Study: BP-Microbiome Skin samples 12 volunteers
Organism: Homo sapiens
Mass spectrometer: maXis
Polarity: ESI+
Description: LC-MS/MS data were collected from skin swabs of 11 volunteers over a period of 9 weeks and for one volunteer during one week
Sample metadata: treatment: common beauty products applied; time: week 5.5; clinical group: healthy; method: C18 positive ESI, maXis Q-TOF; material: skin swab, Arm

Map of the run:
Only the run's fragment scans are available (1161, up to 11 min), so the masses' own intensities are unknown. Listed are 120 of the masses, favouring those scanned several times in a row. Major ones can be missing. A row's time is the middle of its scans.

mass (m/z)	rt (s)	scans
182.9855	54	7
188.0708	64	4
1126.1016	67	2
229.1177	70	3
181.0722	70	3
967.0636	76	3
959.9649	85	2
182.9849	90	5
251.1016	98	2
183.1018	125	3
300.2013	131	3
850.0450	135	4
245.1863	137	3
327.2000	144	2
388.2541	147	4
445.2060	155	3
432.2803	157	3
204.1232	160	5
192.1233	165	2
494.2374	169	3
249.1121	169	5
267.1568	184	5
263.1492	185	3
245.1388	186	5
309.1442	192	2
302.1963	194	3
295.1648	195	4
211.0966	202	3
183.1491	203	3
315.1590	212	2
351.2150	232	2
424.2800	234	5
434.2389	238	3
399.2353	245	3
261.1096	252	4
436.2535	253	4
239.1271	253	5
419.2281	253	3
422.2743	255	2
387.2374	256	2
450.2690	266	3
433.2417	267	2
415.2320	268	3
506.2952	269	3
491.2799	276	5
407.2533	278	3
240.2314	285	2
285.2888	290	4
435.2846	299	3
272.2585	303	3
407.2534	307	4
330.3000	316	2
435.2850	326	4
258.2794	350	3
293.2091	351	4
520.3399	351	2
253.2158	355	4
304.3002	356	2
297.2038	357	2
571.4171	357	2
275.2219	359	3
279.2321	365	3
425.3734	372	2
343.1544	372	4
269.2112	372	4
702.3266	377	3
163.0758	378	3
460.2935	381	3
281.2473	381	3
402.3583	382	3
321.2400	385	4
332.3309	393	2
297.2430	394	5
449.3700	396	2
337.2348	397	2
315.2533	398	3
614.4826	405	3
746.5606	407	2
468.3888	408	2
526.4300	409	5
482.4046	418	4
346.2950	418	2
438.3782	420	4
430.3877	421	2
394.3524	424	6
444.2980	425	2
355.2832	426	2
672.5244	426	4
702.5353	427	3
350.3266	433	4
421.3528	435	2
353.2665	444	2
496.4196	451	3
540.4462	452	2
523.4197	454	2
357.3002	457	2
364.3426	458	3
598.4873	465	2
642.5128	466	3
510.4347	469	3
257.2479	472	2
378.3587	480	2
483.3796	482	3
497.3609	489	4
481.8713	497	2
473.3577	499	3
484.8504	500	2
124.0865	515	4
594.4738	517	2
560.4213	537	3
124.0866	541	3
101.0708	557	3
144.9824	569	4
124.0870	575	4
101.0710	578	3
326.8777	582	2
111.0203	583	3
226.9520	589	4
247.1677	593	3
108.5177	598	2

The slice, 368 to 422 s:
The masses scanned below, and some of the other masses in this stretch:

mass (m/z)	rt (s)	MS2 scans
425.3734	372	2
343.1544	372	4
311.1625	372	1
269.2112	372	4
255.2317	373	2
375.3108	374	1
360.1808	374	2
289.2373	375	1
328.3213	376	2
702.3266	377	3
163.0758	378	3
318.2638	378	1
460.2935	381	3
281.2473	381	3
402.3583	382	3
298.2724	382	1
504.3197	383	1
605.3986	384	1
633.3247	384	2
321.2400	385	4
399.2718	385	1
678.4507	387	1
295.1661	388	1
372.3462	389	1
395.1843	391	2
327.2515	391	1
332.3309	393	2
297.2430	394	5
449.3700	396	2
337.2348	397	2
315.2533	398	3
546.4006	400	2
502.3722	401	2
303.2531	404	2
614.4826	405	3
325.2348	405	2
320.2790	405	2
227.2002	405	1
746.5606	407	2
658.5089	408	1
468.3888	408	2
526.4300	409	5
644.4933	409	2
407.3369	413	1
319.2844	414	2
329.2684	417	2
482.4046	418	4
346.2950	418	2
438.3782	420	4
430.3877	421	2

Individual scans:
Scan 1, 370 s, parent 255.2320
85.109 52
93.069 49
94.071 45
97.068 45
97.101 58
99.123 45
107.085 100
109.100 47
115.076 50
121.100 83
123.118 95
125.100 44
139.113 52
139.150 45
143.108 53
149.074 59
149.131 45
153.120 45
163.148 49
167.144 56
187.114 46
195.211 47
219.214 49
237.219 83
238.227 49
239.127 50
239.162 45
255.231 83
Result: Composition C16H31O2+; not identified further. Much of the strong signal is not assigned to this ion.

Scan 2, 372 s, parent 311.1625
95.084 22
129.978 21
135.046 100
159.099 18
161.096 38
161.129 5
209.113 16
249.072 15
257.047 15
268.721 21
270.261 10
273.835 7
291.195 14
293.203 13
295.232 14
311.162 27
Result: Ion formula probably C20H23O3+. Much of the strong signal is not assigned to this ion.

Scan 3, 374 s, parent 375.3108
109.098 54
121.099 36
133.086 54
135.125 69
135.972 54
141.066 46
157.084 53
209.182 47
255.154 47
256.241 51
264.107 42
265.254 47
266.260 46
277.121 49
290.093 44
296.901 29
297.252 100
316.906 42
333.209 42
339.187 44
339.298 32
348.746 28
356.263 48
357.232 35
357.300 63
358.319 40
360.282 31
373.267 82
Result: Ion formula probably C21H43O5+. A better scan would help confirm this. Much of the strong signal is not assigned to this ion.

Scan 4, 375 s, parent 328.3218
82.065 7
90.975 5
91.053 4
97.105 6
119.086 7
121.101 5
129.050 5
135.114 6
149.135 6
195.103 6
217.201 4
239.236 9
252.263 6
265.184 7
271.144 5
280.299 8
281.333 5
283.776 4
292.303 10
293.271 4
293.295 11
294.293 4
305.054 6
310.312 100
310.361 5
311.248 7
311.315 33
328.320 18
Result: Composition C20H42NO2+; not identified further. Confidence 0.91.
Peak assignments:
  m/z 82.065 C5H8N+
  m/z 91.053 C7H7+
  m/z 119.086 C9H11+
  m/z 121.101 C9H13+
  m/z 239.236 C16H31O+
  m/z 280.299 C19H38N+
  m/z 310.312 C20H40NO+
  m/z 328.320 C20H42NO2+ precursor

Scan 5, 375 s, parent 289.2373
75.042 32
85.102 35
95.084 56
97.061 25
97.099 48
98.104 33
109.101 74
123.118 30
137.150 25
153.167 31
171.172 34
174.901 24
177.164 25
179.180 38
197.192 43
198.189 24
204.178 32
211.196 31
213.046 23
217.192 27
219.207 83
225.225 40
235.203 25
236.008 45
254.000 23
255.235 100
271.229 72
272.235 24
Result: Ion formula probably C16H33O4+. Much of the strong signal is not assigned to this ion.

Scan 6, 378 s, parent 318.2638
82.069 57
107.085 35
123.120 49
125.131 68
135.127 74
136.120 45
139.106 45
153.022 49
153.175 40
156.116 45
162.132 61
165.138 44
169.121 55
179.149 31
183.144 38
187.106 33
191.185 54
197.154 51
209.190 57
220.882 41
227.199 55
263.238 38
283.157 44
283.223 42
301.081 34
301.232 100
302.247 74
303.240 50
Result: Ion formula probably C17H36NO4+. A better scan would help confirm this. Much of the strong signal is not assigned to this ion.

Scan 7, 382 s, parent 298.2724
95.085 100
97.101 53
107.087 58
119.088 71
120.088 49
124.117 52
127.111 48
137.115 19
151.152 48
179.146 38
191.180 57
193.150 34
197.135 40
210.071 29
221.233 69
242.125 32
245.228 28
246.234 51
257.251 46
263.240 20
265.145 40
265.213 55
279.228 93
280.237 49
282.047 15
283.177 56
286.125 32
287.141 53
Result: Ion formula probably C18H36NO2+. Much of the strong signal is not assigned to this ion.

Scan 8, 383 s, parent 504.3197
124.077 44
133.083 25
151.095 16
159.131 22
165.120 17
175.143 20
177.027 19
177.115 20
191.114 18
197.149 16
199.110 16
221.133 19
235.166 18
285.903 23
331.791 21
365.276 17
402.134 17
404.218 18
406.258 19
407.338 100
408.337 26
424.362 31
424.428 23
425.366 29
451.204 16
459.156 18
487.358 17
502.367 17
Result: Ion formula probably C22H50NO9S+. A better scan would help confirm this.

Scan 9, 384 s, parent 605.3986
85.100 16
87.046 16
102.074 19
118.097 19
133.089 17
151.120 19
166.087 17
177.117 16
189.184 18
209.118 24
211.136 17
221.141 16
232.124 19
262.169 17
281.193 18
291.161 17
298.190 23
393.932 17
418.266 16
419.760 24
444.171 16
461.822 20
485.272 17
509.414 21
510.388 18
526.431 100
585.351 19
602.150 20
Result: Small ions: 118.097 C4H12N3O+, 85.100 C6H13+. No confident formula. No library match.

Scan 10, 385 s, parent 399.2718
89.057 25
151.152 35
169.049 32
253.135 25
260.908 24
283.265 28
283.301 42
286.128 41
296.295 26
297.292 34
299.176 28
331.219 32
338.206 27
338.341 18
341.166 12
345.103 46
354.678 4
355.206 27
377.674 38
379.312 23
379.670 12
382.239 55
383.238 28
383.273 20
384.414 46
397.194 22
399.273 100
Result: Ion formula probably C20H40NaO6+. Another ion of the same compound would help confirm this. Much of the strong signal is not assigned to this ion.

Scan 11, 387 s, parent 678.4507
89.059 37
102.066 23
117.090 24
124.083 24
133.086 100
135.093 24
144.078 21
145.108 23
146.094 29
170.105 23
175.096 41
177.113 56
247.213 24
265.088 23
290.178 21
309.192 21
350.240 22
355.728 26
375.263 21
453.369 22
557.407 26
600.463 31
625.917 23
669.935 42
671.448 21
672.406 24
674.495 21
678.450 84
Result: Small ions: 89.059 C4H9O2+. No confident formula. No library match.

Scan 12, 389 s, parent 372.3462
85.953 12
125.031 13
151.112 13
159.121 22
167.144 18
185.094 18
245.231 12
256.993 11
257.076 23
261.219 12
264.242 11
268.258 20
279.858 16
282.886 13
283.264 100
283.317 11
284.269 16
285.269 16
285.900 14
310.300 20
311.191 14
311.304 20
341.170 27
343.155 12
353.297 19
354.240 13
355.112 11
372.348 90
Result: Ion formula probably C22H46NO3+. Much of the strong signal is not assigned to this ion.

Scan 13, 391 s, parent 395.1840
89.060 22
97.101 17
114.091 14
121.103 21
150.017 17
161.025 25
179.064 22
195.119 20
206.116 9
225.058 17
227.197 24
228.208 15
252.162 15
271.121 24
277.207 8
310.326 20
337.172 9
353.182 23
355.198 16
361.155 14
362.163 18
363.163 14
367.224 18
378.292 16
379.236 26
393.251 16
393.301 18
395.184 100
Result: Small ions: 97.101 C7H13+, 89.060 C4H9O2+. No confident formula. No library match.

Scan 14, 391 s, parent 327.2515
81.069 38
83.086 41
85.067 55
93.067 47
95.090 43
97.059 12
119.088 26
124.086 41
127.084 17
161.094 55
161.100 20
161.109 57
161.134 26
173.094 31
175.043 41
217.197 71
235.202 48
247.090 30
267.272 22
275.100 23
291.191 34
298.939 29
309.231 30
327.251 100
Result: Composition C17H36NaO4+; not identified further. Another ion of the same compound would help confirm this.

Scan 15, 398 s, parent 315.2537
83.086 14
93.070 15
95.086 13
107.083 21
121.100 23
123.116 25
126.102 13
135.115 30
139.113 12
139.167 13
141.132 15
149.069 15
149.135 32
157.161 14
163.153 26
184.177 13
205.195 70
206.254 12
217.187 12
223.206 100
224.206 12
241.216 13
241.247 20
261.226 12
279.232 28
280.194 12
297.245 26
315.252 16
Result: Probably MG 15:1, C18H34O4, as [M+H]+. Confidence 0.74.
Peak assignments:
  m/z 83.086 C6H11+
  m/z 93.070 C7H9+
  m/z 95.086 C7H11+
  m/z 121.100 C9H13+
  m/z 123.116 C9H15+
  m/z 139.113 C9H15O+
  m/z 205.195 C15H25+
  m/z 223.206 C15H27O+
  m/z 241.216 C15H29O2+
  m/z 279.232 C18H31O2+
  m/z 297.245 C18H33O3+
  m/z 315.252 C18H35O4+ precursor

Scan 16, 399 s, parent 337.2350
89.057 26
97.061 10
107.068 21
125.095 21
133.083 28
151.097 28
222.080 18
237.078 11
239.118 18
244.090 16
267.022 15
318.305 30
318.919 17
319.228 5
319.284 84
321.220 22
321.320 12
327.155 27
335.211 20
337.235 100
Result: Appears at about the same time as scan 15, and together they fit one molecule, C18H34O4, as [M+H]+ there and [M+Na]+ here. So this ion is probably C18H34NaO4+.

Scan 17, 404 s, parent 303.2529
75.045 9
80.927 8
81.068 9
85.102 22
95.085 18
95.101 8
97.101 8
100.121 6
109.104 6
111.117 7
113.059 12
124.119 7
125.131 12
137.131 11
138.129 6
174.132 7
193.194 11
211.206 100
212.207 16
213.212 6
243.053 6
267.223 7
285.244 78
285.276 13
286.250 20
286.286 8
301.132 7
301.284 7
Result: C17H34O4, [M+H]+: MG 14:0 or an isomer (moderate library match).
Peak assignments:
  m/z 75.045 C3H7O2+
  m/z 81.068 C6H9+
  m/z 85.102 C6H13+
  m/z 95.085 C7H11+
  m/z 97.101 C7H13+
  m/z 111.117 C8H15+
  m/z 193.194 C14H25+
  m/z 211.206 C14H27O+
  m/z 285.244 C17H33O3+

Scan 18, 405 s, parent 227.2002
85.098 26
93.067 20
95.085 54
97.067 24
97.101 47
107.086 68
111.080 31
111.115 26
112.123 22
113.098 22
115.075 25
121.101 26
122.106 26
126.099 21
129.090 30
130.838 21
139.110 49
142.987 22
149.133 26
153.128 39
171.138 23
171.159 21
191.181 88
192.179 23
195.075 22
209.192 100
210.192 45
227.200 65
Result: Composition C14H27O2+; not identified further. Confidence 1.00.
Peak assignments:
  m/z 95.085 C7H11+
  m/z 97.101 C7H13+
  m/z 107.086 C8H11+
  m/z 111.080 C7H11O+
  m/z 111.115 C8H15+
  m/z 115.075 C6H11O2+
  m/z 121.101 C9H13+
  m/z 129.090 C7H13O2+
  m/z 139.110 C9H15O+
  m/z 149.133 C11H17+
  m/z 153.128 C10H17O+
  m/z 171.138 C10H19O2+
  m/z 191.181 C14H23+
  m/z 209.192 C14H25O+
  m/z 227.200 C14H27O2+ precursor

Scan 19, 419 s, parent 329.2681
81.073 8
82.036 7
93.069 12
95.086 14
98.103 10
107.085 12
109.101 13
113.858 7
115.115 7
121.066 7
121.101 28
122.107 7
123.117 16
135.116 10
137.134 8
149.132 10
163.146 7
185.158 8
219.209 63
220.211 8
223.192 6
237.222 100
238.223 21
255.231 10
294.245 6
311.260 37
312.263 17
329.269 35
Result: Composition C19H37O4+; not identified further. Confidence 1.00.
Peak assignments:
  m/z 93.069 C7H9+
  m/z 95.086 C7H11+
  m/z 107.085 C8H11+
  m/z 109.101 C8H13+
  m/z 121.066 C8H9O+
  m/z 121.101 C9H13+
  m/z 123.117 C9H15+
  m/z 135.116 C10H15+
  m/z 149.132 C11H17+
  m/z 219.209 C16H27+
  m/z 237.222 C16H29O+
  m/z 255.231 C16H31O2+
  m/z 311.260 C19H35O3+
  m/z 329.269 C19H37O4+ precursor

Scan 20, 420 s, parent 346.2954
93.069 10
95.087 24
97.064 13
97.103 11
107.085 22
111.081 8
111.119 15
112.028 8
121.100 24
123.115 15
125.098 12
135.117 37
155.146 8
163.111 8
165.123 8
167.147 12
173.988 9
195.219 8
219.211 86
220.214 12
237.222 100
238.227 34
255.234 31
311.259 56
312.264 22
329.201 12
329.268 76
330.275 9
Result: Likely formula C19H36O4 ([M+NH4]+, ion C19H40NO4+). Confidence 0.95. Class: Glycerolipids.
Peak assignments:
  m/z 93.069 C7H9+
  m/z 95.087 C7H11+
  m/z 97.064 C6H9O+
  m/z 97.103 C7H13+
  m/z 107.085 C8H11+
  m/z 111.081 C7H11O+
  m/z 121.100 C9H13+
  m/z 135.117 C10H15+
  m/z 163.111 C11H15O+
  m/z 219.211 C16H27+
  m/z 237.222 C16H29O+
  m/z 311.259 C19H35O3+
  m/z 329.268 C19H37O4+

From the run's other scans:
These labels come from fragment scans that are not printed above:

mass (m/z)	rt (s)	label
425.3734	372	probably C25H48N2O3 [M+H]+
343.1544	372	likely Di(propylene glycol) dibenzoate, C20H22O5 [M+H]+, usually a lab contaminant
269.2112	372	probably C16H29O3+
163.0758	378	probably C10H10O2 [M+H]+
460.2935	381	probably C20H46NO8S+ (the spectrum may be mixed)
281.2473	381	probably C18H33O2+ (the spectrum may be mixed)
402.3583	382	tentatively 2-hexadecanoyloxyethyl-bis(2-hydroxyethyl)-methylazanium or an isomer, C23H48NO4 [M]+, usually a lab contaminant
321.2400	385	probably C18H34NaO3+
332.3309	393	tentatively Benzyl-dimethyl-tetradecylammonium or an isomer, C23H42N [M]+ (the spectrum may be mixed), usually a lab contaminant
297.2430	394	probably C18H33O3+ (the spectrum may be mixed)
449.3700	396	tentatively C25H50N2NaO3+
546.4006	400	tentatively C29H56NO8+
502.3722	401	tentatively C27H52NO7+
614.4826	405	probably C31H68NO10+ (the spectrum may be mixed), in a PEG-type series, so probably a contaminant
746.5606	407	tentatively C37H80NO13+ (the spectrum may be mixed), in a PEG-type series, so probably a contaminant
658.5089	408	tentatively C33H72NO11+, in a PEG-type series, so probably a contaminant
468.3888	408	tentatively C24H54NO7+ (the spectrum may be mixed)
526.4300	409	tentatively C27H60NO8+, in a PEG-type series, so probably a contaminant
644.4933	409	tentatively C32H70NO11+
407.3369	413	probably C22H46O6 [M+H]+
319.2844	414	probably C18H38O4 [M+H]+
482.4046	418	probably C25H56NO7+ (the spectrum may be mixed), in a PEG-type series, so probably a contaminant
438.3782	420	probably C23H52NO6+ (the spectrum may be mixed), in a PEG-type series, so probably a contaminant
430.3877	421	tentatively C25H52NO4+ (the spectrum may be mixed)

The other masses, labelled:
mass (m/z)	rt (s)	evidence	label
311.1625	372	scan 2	tentatively C20H23O3+ (the spectrum may be mixed)
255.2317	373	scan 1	probably C16H31O2+ (the spectrum may be mixed)
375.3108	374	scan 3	tentatively C21H43O5+ (the spectrum may be mixed)
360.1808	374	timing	probably [M+NH4]+ of the molecule that gives 343.1544 (likely Di(propylene glycol) dibenzoate), usually a lab contaminant
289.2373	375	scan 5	tentatively C16H33O4+ (the spectrum may be mixed)
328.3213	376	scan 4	C20H42NO2+
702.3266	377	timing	probably [2M+NH4]+ of the molecule that gives 343.1544 (likely Di(propylene glycol) dibenzoate), usually a lab contaminant
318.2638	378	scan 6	tentatively C17H36NO4+ (the spectrum may be mixed)
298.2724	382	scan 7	tentatively C18H36NO2+ (the spectrum may be mixed)
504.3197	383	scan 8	tentatively C22H50NO9S+
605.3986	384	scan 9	unknown
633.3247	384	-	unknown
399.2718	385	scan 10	tentatively C20H40NaO6+ (the spectrum may be mixed)
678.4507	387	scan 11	unknown
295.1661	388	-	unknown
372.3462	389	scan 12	tentatively C22H46NO3+ (the spectrum may be mixed)
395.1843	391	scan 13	unknown
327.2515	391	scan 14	probably C17H36NaO4+
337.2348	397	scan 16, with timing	probably [M+Na]+ of the molecule that gives 315.2533 (likely MG 15:1)
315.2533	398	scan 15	likely MG 15:1, C18H34O4 [M+H]+
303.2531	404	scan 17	tentatively MG 14:0 or an isomer, C17H34O4 [M+H]+
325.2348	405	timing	probably [M+Na]+ of the molecule that gives 303.2531 (tentatively MG 14:0 or an isomer)
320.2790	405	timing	probably [M+NH4]+ of the molecule that gives 303.2531 (tentatively MG 14:0 or an isomer)
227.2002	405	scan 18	C14H27O2+
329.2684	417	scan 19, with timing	probably [M+H]+ of the molecule that gives 346.2950 (C19H36O4)
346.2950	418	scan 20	probably C19H36O4 [M+NH4]+

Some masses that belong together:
- At 372 s, 3 masses probably come from one molecule, likely Di(propylene glycol) dibenzoate (C20H22O5), usually a lab contaminant: 343.1544 [M+H]+, 360.1808 [M+NH4]+ and 702.3266 [2M+NH4]+.
- At 398 s, 2 masses probably come from one molecule, likely MG 15:1 (C18H34O4): 315.2533 [M+H]+ and 337.2348 [M+Na]+.
- At 404 s, 3 masses probably come from one molecule, tentatively MG 14:0 or an isomer (C17H34O4): 303.2531 [M+H]+, 325.2348 [M+Na]+ and 320.2790 [M+NH4]+.
- At 418 s, 2 masses probably come from one molecule, C19H36O4: 346.2950 [M+NH4]+ and 329.2684 [M+H]+.